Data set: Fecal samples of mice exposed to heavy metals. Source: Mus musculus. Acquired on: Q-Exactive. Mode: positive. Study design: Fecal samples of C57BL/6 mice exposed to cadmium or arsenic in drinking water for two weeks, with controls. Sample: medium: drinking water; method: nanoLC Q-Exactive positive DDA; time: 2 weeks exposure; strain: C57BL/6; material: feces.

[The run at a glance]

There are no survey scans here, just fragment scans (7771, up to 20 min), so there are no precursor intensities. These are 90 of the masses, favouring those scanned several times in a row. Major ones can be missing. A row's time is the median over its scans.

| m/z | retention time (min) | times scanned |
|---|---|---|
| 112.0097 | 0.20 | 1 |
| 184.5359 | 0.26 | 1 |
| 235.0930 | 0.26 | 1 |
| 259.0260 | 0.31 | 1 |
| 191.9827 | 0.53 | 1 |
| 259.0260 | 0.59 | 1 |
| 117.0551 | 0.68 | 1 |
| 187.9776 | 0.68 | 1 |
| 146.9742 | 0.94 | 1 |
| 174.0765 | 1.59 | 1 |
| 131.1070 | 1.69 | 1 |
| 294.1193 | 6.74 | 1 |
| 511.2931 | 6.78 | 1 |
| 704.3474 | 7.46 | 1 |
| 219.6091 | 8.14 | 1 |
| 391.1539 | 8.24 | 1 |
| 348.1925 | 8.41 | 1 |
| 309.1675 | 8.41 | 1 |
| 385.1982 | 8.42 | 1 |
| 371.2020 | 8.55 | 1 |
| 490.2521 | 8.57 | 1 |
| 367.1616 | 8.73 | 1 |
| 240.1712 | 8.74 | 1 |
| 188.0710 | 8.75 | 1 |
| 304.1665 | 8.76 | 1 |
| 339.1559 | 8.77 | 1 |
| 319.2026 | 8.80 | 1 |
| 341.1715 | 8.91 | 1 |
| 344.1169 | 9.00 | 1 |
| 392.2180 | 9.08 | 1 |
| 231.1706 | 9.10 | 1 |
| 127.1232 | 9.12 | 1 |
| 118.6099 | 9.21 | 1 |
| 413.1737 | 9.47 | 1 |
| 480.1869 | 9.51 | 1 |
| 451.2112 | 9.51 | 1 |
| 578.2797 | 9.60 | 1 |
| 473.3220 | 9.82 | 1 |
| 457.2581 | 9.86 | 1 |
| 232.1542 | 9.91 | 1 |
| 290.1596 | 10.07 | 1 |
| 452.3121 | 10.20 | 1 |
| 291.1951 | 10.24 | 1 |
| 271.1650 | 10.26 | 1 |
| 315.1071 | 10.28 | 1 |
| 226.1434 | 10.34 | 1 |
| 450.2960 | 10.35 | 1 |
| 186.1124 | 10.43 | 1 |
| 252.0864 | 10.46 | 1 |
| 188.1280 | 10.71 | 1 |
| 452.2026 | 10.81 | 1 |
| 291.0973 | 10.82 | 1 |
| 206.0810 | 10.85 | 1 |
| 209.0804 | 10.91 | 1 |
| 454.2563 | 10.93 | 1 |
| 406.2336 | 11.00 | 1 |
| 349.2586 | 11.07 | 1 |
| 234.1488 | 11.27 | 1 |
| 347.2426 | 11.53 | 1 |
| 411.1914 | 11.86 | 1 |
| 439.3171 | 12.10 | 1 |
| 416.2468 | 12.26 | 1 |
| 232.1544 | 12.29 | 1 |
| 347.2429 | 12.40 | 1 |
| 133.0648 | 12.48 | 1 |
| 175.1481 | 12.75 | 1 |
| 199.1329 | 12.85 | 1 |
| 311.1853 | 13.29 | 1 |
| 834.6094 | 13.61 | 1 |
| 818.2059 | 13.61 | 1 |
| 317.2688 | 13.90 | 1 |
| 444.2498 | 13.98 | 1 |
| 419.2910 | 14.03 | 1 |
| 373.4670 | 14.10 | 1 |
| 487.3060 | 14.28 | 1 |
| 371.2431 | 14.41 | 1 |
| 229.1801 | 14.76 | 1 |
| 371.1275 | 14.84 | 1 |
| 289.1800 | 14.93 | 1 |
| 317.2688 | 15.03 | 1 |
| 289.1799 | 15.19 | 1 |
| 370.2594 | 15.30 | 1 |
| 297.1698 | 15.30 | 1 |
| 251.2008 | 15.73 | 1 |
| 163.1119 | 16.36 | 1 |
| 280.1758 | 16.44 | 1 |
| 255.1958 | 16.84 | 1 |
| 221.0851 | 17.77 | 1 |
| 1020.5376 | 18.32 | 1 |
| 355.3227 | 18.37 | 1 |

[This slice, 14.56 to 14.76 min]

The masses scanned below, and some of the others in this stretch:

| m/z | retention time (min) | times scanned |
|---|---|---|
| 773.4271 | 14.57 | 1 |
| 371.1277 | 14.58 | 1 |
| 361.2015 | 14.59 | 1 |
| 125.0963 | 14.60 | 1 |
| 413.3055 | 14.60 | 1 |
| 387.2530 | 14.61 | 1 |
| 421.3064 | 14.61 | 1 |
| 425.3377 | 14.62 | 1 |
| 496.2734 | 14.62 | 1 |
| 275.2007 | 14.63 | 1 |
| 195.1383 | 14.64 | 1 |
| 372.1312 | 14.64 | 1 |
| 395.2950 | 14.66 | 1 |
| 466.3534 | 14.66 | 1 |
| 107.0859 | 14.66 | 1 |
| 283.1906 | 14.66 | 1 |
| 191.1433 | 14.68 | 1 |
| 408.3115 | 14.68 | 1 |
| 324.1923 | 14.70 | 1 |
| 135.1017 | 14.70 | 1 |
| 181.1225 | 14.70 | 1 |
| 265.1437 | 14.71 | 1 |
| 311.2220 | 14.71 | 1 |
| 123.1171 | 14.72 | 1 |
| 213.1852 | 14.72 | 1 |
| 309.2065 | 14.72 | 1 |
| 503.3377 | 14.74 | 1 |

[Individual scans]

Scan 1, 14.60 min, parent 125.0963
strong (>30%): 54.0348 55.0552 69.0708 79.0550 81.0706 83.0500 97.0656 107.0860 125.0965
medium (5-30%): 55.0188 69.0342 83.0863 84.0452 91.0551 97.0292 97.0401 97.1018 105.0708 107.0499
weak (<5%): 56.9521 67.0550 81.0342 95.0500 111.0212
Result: Likely formula C8H12O ([M+H]+, ion C8H13O+).
Peaks:
- 55.0188: C3H3O+ (C5H10 lost)
- 55.0552: C4H7+ (C4H6O lost)
- 67.0550: C5H7+ (C3H6O lost)
- 69.0342: C4H5O+ (C4H8 lost)
- 69.0708: C5H9+ (C3H4O lost)
- 79.0550: C6H7+ (C2H6O lost)
- 81.0342: C5H5O+ (C3H8 lost)
- 81.0706: C6H9+ (C2H4O lost)
- 83.0500: C5H7O+ (C3H6 lost)
- 83.0863: C6H11+ (C2H2O lost)
- 91.0551: C7H7+
- 95.0500: C6H7O+ (C2H6 lost)
- 97.0656: C6H9O+ (C2H4 lost)
- 97.1018: C7H13+ (CO lost)
- 107.0860: C8H11+ (H2O lost)
- 125.0965: precursor

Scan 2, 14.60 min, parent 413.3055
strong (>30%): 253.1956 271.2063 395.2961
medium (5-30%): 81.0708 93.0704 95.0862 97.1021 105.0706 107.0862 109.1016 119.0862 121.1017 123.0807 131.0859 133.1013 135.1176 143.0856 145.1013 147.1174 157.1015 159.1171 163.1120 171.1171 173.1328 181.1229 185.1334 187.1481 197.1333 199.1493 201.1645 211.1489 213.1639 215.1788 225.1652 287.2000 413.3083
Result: Level 3: related to the [M+H-H2O]+ ion of diosgenin, CC1CCC2(OC1)OC1CC3C4CC=C5CC(O)CCC5(C)C4CCC3(C)C1C2C, with +O (+15.9949 Da). That gives C27H41O3+. The scaffold is a hypothesis.
Peaks:
- 81.0708: C6H9+
- 93.0704: C7H9+
- 95.0862: C7H11+
- 105.0706: C8H9+
- 107.0862: C8H11+
- 109.1016: C8H13+
- 119.0862: C9H11+
- 121.1017: C9H13+
- 123.0807: C8H11O+
- 131.0859: C10H11+
- 133.1013: C10H13+
- 135.1176: C10H15+
- 143.0856: C11H11+
- 145.1013: C11H13+
- 147.1174: C11H15+
- 157.1015: C12H13+
- 159.1171: C12H15+
- 163.1120: C11H15O+
- 171.1171: C13H15+
- 173.1328: C13H17+
- 181.1229: C11H17O2+
- 185.1334: C14H17+
- 187.1481: C14H19+
- 199.1493: C15H19+
- 201.1645: C15H21+
- 213.1639: C16H21+
- 253.1956: C19H25+ (C8H16O3 lost)
- 271.2063: C19H27O+ (C8H14O2 lost)
- 395.2961: C27H39O2+ (H2O lost)
- 413.3083: precursor

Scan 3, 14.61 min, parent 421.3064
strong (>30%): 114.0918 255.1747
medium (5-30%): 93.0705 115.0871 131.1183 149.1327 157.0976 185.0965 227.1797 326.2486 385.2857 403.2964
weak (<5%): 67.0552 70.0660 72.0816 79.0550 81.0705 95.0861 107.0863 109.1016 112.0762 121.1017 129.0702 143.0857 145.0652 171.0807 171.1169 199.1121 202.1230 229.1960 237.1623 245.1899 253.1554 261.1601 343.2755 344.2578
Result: Likely formula C24H40N2O4 ([M+H]+, ion C24H41N2O4+). This scan alone may not settle the call.
Peaks:
- 72.0816: C4H10N+
- 93.0705: C7H9+
- 114.0918: C6H12NO+
- 115.0871: C5H11N2O+
- 121.1017: C9H13+
- 131.1183: C6H15N2O+
- 149.1327: C11H17+
- 157.0976: C7H13N2O2+
- 171.0807: C12H11O+
- 185.0965: C13H13O+
- 202.1230: C13H16NO+
- 227.1797: C17H23+ (C7H18N2O4 lost)
- 261.1601: C15H21N2O2+ (C9H20O2 lost)
- 326.2486: C22H32NO+
- 343.2755: C22H35N2O+ (C2H6O3 lost)
- 385.2857: C24H37N2O2+ (2 H2O lost)
- 403.2964: C24H39N2O3+ (H2O lost)

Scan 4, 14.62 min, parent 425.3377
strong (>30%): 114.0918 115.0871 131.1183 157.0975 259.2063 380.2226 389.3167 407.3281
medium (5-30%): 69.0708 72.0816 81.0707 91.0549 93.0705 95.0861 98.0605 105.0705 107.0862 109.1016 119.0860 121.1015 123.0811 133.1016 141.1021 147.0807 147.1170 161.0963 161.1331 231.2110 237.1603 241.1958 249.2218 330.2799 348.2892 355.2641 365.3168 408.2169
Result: Ion formula probably C24H45N2O4+.
Peaks:
- 69.0708: C5H9+
- 72.0816: C4H10N+
- 81.0707: C6H9+
- 91.0549: C7H7+
- 93.0705: C7H9+
- 95.0861: C7H11+
- 98.0605: C5H8NO+
- 105.0705: C8H9+
- 107.0862: C8H11+
- 109.1016: C8H13+
- 114.0918: C6H12NO+
- 115.0871: C5H11N2O+
- 119.0860: C9H11+
- 121.1015: C9H13+
- 123.0811: C8H11O+
- 131.1183: C6H15N2O+
- 133.1016: C10H13+
- 141.1021: C7H13N2O+
- 147.0807: C10H11O+
- 147.1170: C11H15+
- 157.0975: C7H13N2O2+
- 161.0963: C11H13O+
- 161.1331: C12H17+
- 231.2110: C17H27+ (C7H18N2O4 lost)
- 237.1603: C13H21N2O2+ (C11H24O2 lost)
- 249.2218: C17H29O+ (C7H16N2O3 lost)
- 330.2799: C22H36NO+
- 348.2892: C22H38NO2+ (C2H7NO2 lost)
- 365.3168: C22H41N2O2+ (C2H4O2 lost)
- 389.3167: C24H41N2O2+ (2 H2O lost)
- 407.3281: C24H43N2O3+ (H2O lost)

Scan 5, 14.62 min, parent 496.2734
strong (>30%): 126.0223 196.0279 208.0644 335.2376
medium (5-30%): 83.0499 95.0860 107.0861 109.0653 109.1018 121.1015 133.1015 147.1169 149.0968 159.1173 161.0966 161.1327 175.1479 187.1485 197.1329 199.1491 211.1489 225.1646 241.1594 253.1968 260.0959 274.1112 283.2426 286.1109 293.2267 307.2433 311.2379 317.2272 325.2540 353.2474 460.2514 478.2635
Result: The ion is C26H42NO6S+. Class: Steroids and steroid derivatives.
Peaks:
- 83.0499: C5H7O+
- 95.0860: C7H11+
- 107.0861: C8H11+
- 109.0653: C7H9O+
- 109.1018: C8H13+
- 121.1015: C9H13+
- 126.0223: C2H8NO3S+
- 133.1015: C10H13+
- 147.1169: C11H15+
- 149.0968: C10H13O+
- 159.1173: C12H15+
- 161.0966: C11H13O+
- 161.1327: C12H17+
- 175.1479: C13H19+
- 187.1485: C14H19+
- 196.0279: C5H10NO5S+
- 197.1329: C15H17+
- 199.1491: C15H19+
- 208.0644: C7H14NO4S+
- 211.1489: C16H19+
- 225.1646: C17H21+
- 241.1594: C17H21O+
- 253.1968: C19H25+
- 260.0959: C11H18NO4S+
- 274.1112: C12H20NO4S+
- 283.2426: C21H31+
- 286.1109: C13H20NO4S+
- 293.2267: C22H29+
- 307.2433: C23H31+
- 311.2379: C22H31O+ (C4H11NO5S lost)
- 317.2272: C24H29+
- 325.2540: C23H33O+ (C3H9NO5S lost)
- 335.2376: C24H31O+
- 353.2474: C24H33O2+
- 460.2514: C26H38NO4S+ (2 H2O lost)
- 478.2635: C26H40NO5S+ (H2O lost)

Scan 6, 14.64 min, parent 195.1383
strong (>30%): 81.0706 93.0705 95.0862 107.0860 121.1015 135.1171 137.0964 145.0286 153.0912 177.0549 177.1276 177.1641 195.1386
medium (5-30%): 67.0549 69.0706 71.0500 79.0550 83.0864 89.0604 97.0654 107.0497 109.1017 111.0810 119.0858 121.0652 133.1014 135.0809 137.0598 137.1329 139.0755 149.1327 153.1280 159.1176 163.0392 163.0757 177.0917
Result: The ion is C12H19O2+. Possibly formed in the source.
Peaks:
- 67.0549: C5H7+ (C7H12O2 lost)
- 69.0706: C5H9+ (C7H10O2 lost)
- 71.0500: C4H7O+ (C8H12O lost)
- 79.0550: C6H7+ (C6H12O2 lost)
- 81.0706: C6H9+ (C6H10O2 lost)
- 83.0864: C6H11+ (C6H8O2 lost)
- 93.0705: C7H9+ (C5H10O2 lost)
- 95.0862: C7H11+ (C5H8O2 lost)
- 97.0654: C6H9O+ (C6H10O lost)
- 107.0497: C7H7O+ (C5H12O lost)
- 107.0860: C8H11+ (C4H8O2 lost)
- 109.1017: C8H13+ (C4H6O2 lost)
- 111.0810: C7H11O+ (C5H8O lost)
- 119.0858: C9H11+ (C3H8O2 lost)
- 121.0652: C8H9O+ (C4H10O lost)
- 121.1015: C9H13+ (C3H6O2 lost)
- 133.1014: C10H13+ (C2H6O2 lost)
- 135.0809: C9H11O+ (C3H8O lost)
- 135.1171: C10H15+ (C2H4O2 lost)
- 137.0598: C8H9O2+ (C4H10 lost)
- 137.0964: C9H13O+ (C3H6O lost)
- 137.1329: C10H17+ (C2H2O2 lost)
- 139.0755: C8H11O2+ (C4H8 lost)
- 149.1327: C11H17+ (CH2O2 lost)
- 153.0912: C9H13O2+ (C3H6 lost)
- 153.1280: C10H17O+ (C2H2O lost)
- 159.1176: C12H15+ (2 H2O lost)
- 177.1276: C12H17O+ (H2O lost)
- 195.1386: precursor

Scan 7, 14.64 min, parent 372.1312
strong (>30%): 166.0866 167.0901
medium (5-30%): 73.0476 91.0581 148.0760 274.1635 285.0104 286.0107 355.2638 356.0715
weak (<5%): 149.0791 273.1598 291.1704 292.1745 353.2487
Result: Formula candidates: C17H26NO4S2+ 0.14.

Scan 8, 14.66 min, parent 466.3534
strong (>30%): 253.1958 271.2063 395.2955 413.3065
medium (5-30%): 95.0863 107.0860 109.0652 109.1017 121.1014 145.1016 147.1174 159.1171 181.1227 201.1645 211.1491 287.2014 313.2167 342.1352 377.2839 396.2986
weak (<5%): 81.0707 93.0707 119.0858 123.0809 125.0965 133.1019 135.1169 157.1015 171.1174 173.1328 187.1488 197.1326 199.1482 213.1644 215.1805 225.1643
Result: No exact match. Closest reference: trihydroxycholestanoic acid, CC(CCCC(C)C1CCC2C3C(O)CC4CC(O)CCC4(C)C3CC(O)C12C)C(=O)O ([M+NH4]+ 468.3684), shifted by -2.0157 (-H2). Likely C27H44O5, observed as [M+NH4]+. Treat the relationship as a lead only.
Peaks:
- 81.0707: C6H9+
- 93.0707: C7H9+
- 95.0863: C7H11+
- 107.0860: C8H11+
- 109.1017: C8H13+
- 119.0858: C9H11+
- 121.1014: C9H13+
- 133.1019: C10H13+
- 135.1169: C10H15+
- 145.1016: C11H13+
- 147.1174: C11H15+
- 157.1015: C12H13+
- 159.1171: C12H15+
- 171.1174: C13H15+
- 173.1328: C13H17+
- 187.1488: C14H19+
- 197.1326: C15H17+
- 199.1482: C15H19+
- 201.1645: C15H21+
- 211.1491: C16H19+
- 213.1644: C16H21+
- 215.1805: C16H23+
- 225.1643: C17H21+
- 253.1958: C19H25+
- 377.2839: C27H37O+
- 395.2955: C27H39O2+
- 413.3065: C27H41O3+ (2 H2O + NH3 lost)

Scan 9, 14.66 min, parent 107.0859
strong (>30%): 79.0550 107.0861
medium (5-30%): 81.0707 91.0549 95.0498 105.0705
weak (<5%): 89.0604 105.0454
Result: Ion formula probably C8H11+.
Peaks:
- 79.0550: C6H7+ (C2H4 lost)
- 81.0707: C6H9+ (C2H2 lost)
- 91.0549: C7H7+ (CH4 lost)
- 107.0861: precursor

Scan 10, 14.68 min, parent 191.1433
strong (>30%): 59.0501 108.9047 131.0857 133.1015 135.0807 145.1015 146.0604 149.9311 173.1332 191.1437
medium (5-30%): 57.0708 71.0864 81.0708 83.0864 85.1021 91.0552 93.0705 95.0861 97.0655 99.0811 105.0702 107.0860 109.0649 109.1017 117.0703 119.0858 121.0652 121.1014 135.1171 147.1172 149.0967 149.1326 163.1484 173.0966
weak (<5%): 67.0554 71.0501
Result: The ion is C13H19O+.
Structure candidates for C13H18O [M+H]+, most likely first:
- 4-(2,6,6-trimethylcyclohex-2-en-1-ylidene)but-3-en-2-one, CC(=O)C=C=C1C(C)=CCCC1(C)C 0.11
- 4-(6,6-dimethyl-2-bicyclo[3.1.1]hept-2-enyl)but-3-en-2-one, CC(=O)C=CC1=CCC2CC1C2(C)C 0.08
- other 0.81
Peaks:
- 57.0708: C4H9+ (C9H10O lost)
- 59.0501: C3H7O+ (C10H12 lost)
- 67.0554: C5H7+ (C8H12O lost)
- 71.0501: C4H7O+ (C9H12 lost)
- 71.0864: C5H11+ (C8H8O lost)
- 81.0708: C6H9+ (C7H10O lost)
- 83.0864: C6H11+ (C7H8O lost)
- 85.1021: C6H13+ (C7H6O lost)
- 91.0552: C7H7+ (C6H12O lost)
- 93.0705: C7H9+ (C6H10O lost)
- 95.0861: C7H11+ (C6H8O lost)
- 97.0655: C6H9O+ (C7H10 lost)
- 99.0811: C6H11O+ (C7H8 lost)
- 105.0702: C8H9+ (C5H10O lost)
- 107.0860: C8H11+ (C5H8O lost)
- 109.0649: C7H9O+ (C6H10 lost)
- 109.1017: C8H13+ (C5H6O lost)
- 117.0703: C9H9+ (C4H10O lost)
- 119.0858: C9H11+ (C4H8O lost)
- 121.0652: C8H9O+ (C5H10 lost)
- 121.1014: C9H13+ (C4H6O lost)
- 131.0857: C10H11+ (C3H8O lost)
- 133.1015: C10H13+ (C3H6O lost)
- 135.0807: C9H11O+ (C4H8 lost)
- 135.1171: C10H15+ (C3H4O lost)
- 145.1015: C11H13+ (C2H6O lost)
- 147.1172: C11H15+ (C2H4O lost)
- 149.0967: C10H13O+ (C3H6 lost)
- 149.1326: C11H17+ (C2H2O lost)
- 163.1484: C12H19+ (CO lost)
- 173.1332: C13H17+ (H2O lost)
- 191.1437: precursor

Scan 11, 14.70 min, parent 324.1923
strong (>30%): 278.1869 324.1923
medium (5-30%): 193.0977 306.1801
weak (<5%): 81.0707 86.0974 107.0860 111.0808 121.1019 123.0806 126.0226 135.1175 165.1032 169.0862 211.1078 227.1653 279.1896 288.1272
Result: Likely formula C16H25N3O4 ([M+H]+, ion C16H26N3O4+). Class: Carboxylic acids and derivatives.
Peaks:
- 165.1032: C9H13N2O+ (C7H13NO3 lost)
- 193.0977: C10H13N2O2+ (C6H13NO2 lost)
- 278.1869: C15H24N3O2+ (CH2O2 lost)
- 324.1923: precursor

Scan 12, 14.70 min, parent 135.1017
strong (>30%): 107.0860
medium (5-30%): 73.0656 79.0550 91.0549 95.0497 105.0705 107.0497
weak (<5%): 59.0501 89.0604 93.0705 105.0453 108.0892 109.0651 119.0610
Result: Likely formula C6H14O3 ([M+H]+, ion C6H15O3+). Much of the strong signal is not assigned to this ion.

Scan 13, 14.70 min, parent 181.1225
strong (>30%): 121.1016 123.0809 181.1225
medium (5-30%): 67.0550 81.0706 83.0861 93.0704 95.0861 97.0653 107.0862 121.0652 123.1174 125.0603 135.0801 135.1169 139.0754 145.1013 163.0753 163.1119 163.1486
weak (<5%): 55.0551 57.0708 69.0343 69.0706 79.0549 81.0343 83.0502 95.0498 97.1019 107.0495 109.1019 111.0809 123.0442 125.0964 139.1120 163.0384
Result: The ion is C11H17O2+.
Peaks:
- 55.0551: C4H7+ (C7H10O2 lost)
- 67.0550: C5H7+ (C6H10O2 lost)
- 81.0706: C6H9+ (C5H8O2 lost)
- 83.0861: C6H11+ (C5H6O2 lost)
- 93.0704: C7H9+ (C4H8O2 lost)
- 95.0861: C7H11+ (C4H6O2 lost)
- 97.0653: C6H9O+ (C5H8O lost)
- 107.0862: C8H11+ (C3H6O2 lost)
- 111.0809: C7H11O+ (C4H6O lost)
- 121.0652: C8H9O+ (C3H8O lost)
- 121.1016: C9H13+ (C2H4O2 lost)
- 123.0809: C8H11O+ (C3H6O lost)
- 123.1174: C9H15+ (C2H2O2 lost)
- 125.0603: C7H9O2+ (C4H8 lost)
- 135.0801: C9H11O+ (C2H6O lost)
- 135.1169: C10H15+ (CH2O2 lost)
- 139.0754: C8H11O2+ (C3H6 lost)
- 139.1120: C9H15O+ (C2H2O lost)
- 145.1013: C11H13+ (2 H2O lost)
- 163.1119: C11H15O+ (H2O lost)
- 181.1225: precursor

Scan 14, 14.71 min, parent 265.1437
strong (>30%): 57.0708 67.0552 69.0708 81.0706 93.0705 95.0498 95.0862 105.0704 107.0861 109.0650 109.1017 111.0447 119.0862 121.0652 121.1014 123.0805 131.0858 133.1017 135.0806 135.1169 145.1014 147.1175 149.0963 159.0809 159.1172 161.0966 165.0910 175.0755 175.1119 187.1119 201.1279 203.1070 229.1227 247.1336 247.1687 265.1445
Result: The ion is C15H21O4+. Class: Prenol lipids.
Peaks:
- 57.0708: C4H9+
- 67.0552: C5H7+ (C10H14O4 lost)
- 69.0708: C5H9+ (C10H12O4 lost)
- 81.0706: C6H9+ (C9H12O4 lost)
- 93.0705: C7H9+ (C8H12O4 lost)
- 95.0498: C6H7O+ (C9H14O3 lost)
- 95.0862: C7H11+ (C8H10O4 lost)
- 105.0704: C8H9+ (C7H12O4 lost)
- 107.0861: C8H11+ (C7H10O4 lost)
- 109.0650: C7H9O+ (C8H12O3 lost)
- 109.1017: C8H13+ (C7H8O4 lost)
- 111.0447: C6H7O2+ (C9H14O2 lost)
- 119.0862: C9H11+ (C6H10O4 lost)
- 121.0652: C8H9O+ (C7H12O3 lost)
- 121.1014: C9H13+ (C6H8O4 lost)
- 123.0805: C8H11O+ (C7H10O3 lost)
- 131.0858: C10H11+ (C5H10O4 lost)
- 133.1017: C10H13+ (C5H8O4 lost)
- 135.0806: C9H11O+ (C6H10O3 lost)
- 135.1169: C10H15+ (C5H6O4 lost)
- 145.1014: C11H13+ (C4H8O4 lost)
- 147.1175: C11H15+ (C4H6O4 lost)
- 149.0963: C10H13O+ (C5H8O3 lost)
- 159.0809: C11H11O+ (C4H10O3 lost)
- 159.1172: C12H15+ (C3H6O4 lost)
- 161.0966: C11H13O+ (C4H8O3 lost)
- 165.0910: C10H13O2+ (C5H8O2 lost)
- 175.0755: C11H11O2+ (C4H10O2 lost)
- 175.1119: C12H15O+ (C3H6O3 lost)
- 187.1119: C13H15O+ (C2H6O3 lost)
- 201.1279: C14H17O+ (CH2O2 + H2O lost)
- 203.1070: C13H15O2+ (C2H6O2 lost)
- 229.1227: C15H17O2+ (2 H2O lost)
- 247.1336: C15H19O3+ (H2O lost)
- 265.1445: precursor

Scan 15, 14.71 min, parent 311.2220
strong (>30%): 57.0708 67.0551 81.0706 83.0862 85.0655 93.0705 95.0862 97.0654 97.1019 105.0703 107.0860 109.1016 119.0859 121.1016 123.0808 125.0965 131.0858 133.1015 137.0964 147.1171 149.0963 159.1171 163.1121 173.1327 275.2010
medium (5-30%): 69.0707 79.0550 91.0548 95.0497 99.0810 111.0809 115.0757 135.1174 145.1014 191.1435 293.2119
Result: The ion is C18H31O4+. Class: Fatty Acyls.
Peaks:
- 57.0708: C4H9+
- 67.0551: C5H7+
- 69.0707: C5H9+
- 79.0550: C6H7+
- 81.0706: C6H9+
- 83.0862: C6H11+
- 85.0655: C5H9O+
- 91.0548: C7H7+
- 93.0705: C7H9+
- 95.0497: C6H7O+
- 95.0862: C7H11+
- 97.0654: C6H9O+
- 97.1019: C7H13+
- 99.0810: C6H11O+
- 105.0703: C8H9+
- 107.0860: C8H11+
- 109.1016: C8H13+
- 111.0809: C7H11O+
- 115.0757: C6H11O2+ (C12H20O2 lost)
- 119.0859: C9H11+ (C9H20O4 lost)
- 121.1016: C9H13+ (C9H18O4 lost)
- 123.0808: C8H11O+ (C10H20O3 lost)
- 125.0965: C8H13O+ (C10H18O3 lost)
- 131.0858: C10H11+
- 133.1015: C10H13+ (C8H18O4 lost)
- 135.1174: C10H15+ (C8H16O4 lost)
- 137.0964: C9H13O+ (C9H18O3 lost)
- 145.1014: C11H13+
- 147.1171: C11H15+ (C7H16O4 lost)
- 149.0963: C10H13O+ (C8H18O3 lost)
- 159.1171: C12H15+
- 163.1121: C11H15O+ (C7H16O3 lost)
- 191.1435: C13H19O+ (C5H12O3 lost)
- 275.2010: C18H27O2+ (2 H2O lost)
- 293.2119: C18H29O3+ (H2O lost)

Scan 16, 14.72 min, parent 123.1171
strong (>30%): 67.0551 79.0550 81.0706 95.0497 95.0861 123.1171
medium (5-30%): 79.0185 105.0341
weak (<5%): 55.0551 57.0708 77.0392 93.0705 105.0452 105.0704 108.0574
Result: The ion is C9H15+.
Peaks:
- 67.0551: C5H7+ (C4H8 lost)
- 79.0550: C6H7+ (C3H8 lost)
- 81.0706: C6H9+ (C3H6 lost)
- 95.0861: C7H11+ (C2H4 lost)
- 123.1171: precursor

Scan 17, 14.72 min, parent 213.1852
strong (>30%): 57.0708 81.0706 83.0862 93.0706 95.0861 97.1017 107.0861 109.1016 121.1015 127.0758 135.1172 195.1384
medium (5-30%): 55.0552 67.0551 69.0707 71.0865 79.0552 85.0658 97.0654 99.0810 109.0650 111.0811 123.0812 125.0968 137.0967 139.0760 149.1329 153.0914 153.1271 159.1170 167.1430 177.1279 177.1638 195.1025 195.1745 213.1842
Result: Likely formula C13H24O2 ([M+H]+, ion C13H25O2+).
Peaks:
- 55.0552: C4H7+ (C9H18O2 lost)
- 57.0708: C4H9+ (C9H16O2 lost)
- 67.0551: C5H7+ (C8H18O2 lost)
- 69.0707: C5H9+ (C8H16O2 lost)
- 71.0865: C5H11+ (C8H14O2 lost)
- 79.0552: C6H7+
- 81.0706: C6H9+ (C7H16O2 lost)
- 83.0862: C6H11+ (C7H14O2 lost)
- 85.0658: C5H9O+ (C8H16O lost)
- 93.0706: C7H9+
- 95.0861: C7H11+ (C6H14O2 lost)
- 97.0654: C6H9O+ (C7H16O lost)
- 97.1017: C7H13+ (C6H12O2 lost)
- 99.0810: C6H11O+ (C7H14O lost)
- 107.0861: C8H11+
- 109.0650: C7H9O+
- 109.1016: C8H13+ (C5H12O2 lost)
- 111.0811: C7H11O+ (C6H14O lost)
- 125.0968: C8H13O+ (C5H12O lost)
- 127.0758: C7H11O2+ (C6H14 lost)
- 135.1172: C10H15+
- 149.1329: C11H17+
- 153.1271: C10H17O+ (C3H8O lost)
- 167.1430: C11H19O+ (C2H6O lost)
- 177.1638: C13H21+ (2 H2O lost)
- 195.1745: C13H23O+ (H2O lost)
- 213.1842: precursor

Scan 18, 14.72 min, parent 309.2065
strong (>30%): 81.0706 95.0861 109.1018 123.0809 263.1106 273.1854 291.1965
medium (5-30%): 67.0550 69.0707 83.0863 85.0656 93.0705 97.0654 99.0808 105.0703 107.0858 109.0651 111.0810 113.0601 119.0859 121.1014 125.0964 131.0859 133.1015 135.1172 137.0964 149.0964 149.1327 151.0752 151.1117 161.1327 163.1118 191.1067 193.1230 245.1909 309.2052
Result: The ion is C18H29O4+.
Peaks:
- 67.0550: C5H7+
- 69.0707: C5H9+
- 81.0706: C6H9+
- 83.0863: C6H11+
- 85.0656: C5H9O+
- 93.0705: C7H9+
- 95.0861: C7H11+
- 97.0654: C6H9O+
- 99.0808: C6H11O+
- 105.0703: C8H9+
- 107.0858: C8H11+
- 109.0651: C7H9O+
- 109.1018: C8H13+
- 111.0810: C7H11O+ (C11H18O3 lost)
- 113.0601: C6H9O2+ (C12H20O2 lost)
- 119.0859: C9H11+ (C9H18O4 lost)
- 121.1014: C9H13+ (C9H16O4 lost)
- 123.0809: C8H11O+ (C10H18O3 lost)
- 125.0964: C8H13O+ (C10H16O3 lost)
- 131.0859: C10H11+ (C8H18O4 lost)
- 133.1015: C10H13+ (C8H16O4 lost)
- 135.1172: C10H15+ (C8H14O4 lost)
- 137.0964: C9H13O+ (C9H16O3 lost)
- 149.0964: C10H13O+ (C8H16O3 lost)
- 149.1327: C11H17+ (C7H12O4 lost)
- 151.0752: C9H11O2+ (C9H18O2 lost)
- 151.1117: C10H15O+ (C8H14O3 lost)
- 161.1327: C12H17+ (C6H12O4 lost)
- 163.1118: C11H15O+ (C7H14O3 lost)
- 191.1067: C12H15O2+ (C6H14O2 lost)
- 193.1230: C12H17O2+ (C6H12O2 lost)
- 245.1909: C17H25O+ (CH2O2 + H2O lost)
- 273.1854: C18H25O2+ (2 H2O lost)
- 291.1965: C18H27O3+ (H2O lost)
- 309.2052: precursor

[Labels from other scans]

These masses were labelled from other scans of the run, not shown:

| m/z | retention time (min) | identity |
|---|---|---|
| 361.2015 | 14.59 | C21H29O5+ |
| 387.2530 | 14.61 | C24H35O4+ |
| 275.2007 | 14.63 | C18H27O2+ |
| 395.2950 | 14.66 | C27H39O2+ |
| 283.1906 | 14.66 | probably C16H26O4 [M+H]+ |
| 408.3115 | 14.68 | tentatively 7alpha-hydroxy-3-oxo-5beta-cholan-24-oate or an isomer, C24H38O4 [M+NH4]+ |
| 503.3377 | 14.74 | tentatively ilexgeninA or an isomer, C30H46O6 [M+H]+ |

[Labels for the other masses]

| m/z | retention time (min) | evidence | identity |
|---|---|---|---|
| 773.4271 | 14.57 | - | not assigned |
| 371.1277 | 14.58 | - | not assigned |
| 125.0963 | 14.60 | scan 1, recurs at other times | probably C8H12O [M+H]+ (perhaps background, or a peak's tail) |
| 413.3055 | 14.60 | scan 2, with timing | probably [M+H-2H2O]+ of the molecule that gives 466.3534 (C27H44O5) |
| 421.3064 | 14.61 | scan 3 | probably C24H40N2O4 [M+H]+ |
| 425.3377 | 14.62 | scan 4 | tentatively C24H45N2O4+ |
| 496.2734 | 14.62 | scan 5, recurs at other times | C26H42NO6S+ (perhaps background, or a peak's tail) |
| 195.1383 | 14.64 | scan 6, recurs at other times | C12H19O2+ (perhaps background, or a peak's tail) |
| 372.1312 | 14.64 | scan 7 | not assigned |
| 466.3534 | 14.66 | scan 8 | probably C27H44O5 [M+NH4]+ |
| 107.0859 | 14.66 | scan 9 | tentatively C8H11+ |
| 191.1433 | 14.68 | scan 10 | C13H19O+ |
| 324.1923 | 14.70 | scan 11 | probably C16H25N3O4 [M+H]+ |
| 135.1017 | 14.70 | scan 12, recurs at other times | probably C6H14O3 [M+H]+ (the spectrum may be mixed) (perhaps background, or a peak's tail) |
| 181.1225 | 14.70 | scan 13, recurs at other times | C11H17O2+ (perhaps background, or a peak's tail) |
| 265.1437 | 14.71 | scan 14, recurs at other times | C15H21O4+ (perhaps background, or a peak's tail) |
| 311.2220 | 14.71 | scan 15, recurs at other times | C18H31O4+ (perhaps background, or a peak's tail) |
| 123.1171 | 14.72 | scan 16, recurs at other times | C9H15+ (perhaps background, or a peak's tail) |
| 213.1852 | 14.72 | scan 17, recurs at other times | probably C13H24O2 [M+H]+ (perhaps background, or a peak's tail) |
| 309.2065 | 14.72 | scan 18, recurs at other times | C18H29O4+ (perhaps background, or a peak's tail) |

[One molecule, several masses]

- At 14.66 min, 2 masses probably come from one molecule, C27H44O5: 466.3534 [M+NH4]+ and 413.3055 [M+H-2H2O]+.